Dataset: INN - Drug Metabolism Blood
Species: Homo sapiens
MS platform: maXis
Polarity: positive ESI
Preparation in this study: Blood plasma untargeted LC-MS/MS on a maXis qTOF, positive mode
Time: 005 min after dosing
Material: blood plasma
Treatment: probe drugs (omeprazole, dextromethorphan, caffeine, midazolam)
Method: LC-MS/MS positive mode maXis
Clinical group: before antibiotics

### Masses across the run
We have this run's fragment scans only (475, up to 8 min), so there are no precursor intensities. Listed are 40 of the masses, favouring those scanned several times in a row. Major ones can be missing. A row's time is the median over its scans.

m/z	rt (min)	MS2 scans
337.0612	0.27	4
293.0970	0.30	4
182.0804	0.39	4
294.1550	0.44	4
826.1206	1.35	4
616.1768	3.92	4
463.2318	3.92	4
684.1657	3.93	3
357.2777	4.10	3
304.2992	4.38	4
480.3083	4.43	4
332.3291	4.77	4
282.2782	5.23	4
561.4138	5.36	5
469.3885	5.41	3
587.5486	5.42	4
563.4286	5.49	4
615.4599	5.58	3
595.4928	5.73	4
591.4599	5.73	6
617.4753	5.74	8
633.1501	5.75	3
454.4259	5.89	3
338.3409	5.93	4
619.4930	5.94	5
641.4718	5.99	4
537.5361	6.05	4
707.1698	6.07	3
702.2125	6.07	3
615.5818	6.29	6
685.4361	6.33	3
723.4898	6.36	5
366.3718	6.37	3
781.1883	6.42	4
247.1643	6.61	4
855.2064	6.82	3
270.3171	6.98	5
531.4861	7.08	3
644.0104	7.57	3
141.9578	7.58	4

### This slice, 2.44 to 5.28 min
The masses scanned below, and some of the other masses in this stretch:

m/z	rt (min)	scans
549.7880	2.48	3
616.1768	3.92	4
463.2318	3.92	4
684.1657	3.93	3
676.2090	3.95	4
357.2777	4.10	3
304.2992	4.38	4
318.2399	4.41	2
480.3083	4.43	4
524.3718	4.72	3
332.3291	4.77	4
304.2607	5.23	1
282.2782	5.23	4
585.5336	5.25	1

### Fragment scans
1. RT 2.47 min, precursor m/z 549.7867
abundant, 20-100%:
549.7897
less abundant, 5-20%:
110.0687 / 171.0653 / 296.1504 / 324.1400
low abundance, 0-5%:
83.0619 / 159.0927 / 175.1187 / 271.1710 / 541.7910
Fragments with one fitting formula: 83.0619 C4H7N2+.

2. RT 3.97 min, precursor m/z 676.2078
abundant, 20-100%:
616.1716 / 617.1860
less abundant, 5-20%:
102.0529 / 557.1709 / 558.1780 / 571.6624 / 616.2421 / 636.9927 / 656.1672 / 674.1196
Unknown.

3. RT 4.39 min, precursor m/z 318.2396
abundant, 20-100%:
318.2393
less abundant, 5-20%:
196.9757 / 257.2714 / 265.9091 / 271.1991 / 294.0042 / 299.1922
Composition C18H33NNaO2+; not identified further. Another ion of the same compound would help confirm this.

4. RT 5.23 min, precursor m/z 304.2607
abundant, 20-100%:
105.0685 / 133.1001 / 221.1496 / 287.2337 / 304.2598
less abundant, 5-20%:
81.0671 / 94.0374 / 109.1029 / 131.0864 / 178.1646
Composition C18H35NNaO+; not identified further. Another ion of the same compound would help confirm this.

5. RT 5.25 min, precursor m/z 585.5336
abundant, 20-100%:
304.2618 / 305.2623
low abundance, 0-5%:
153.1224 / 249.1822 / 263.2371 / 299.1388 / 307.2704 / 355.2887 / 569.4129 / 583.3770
A weak lead: FA 18:1 amide, C18H35NO, [2M+Na]+. Another ion of the same compound would help confirm this.

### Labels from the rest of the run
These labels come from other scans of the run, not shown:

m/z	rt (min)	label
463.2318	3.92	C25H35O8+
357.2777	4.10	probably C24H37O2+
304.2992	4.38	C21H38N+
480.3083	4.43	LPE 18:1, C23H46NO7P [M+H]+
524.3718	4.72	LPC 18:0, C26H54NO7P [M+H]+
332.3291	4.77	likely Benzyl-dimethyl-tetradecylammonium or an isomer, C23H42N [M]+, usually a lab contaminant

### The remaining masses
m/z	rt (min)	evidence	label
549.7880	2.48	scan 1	unknown
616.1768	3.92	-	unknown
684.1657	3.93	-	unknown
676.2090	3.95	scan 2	unknown
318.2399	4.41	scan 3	probably C18H33NNaO2+
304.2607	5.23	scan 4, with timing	probably [M+Na]+ of the molecule that gives 585.5336 (tentatively FA 18:1 amide), usually a lab contaminant
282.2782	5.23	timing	probably [M+H]+ of the molecule that gives 585.5336 (tentatively FA 18:1 amide), usually a lab contaminant
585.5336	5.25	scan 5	tentatively FA 18:1 amide, C18H35NO [2M+Na]+, usually a lab contaminant

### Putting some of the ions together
- At 5.25 min, 3 masses probably come from one molecule, tentatively FA 18:1 amide (C18H35NO), usually a lab contaminant: 585.5336 [2M+Na]+, 282.2782 [M+H]+ and 304.2607 [M+Na]+.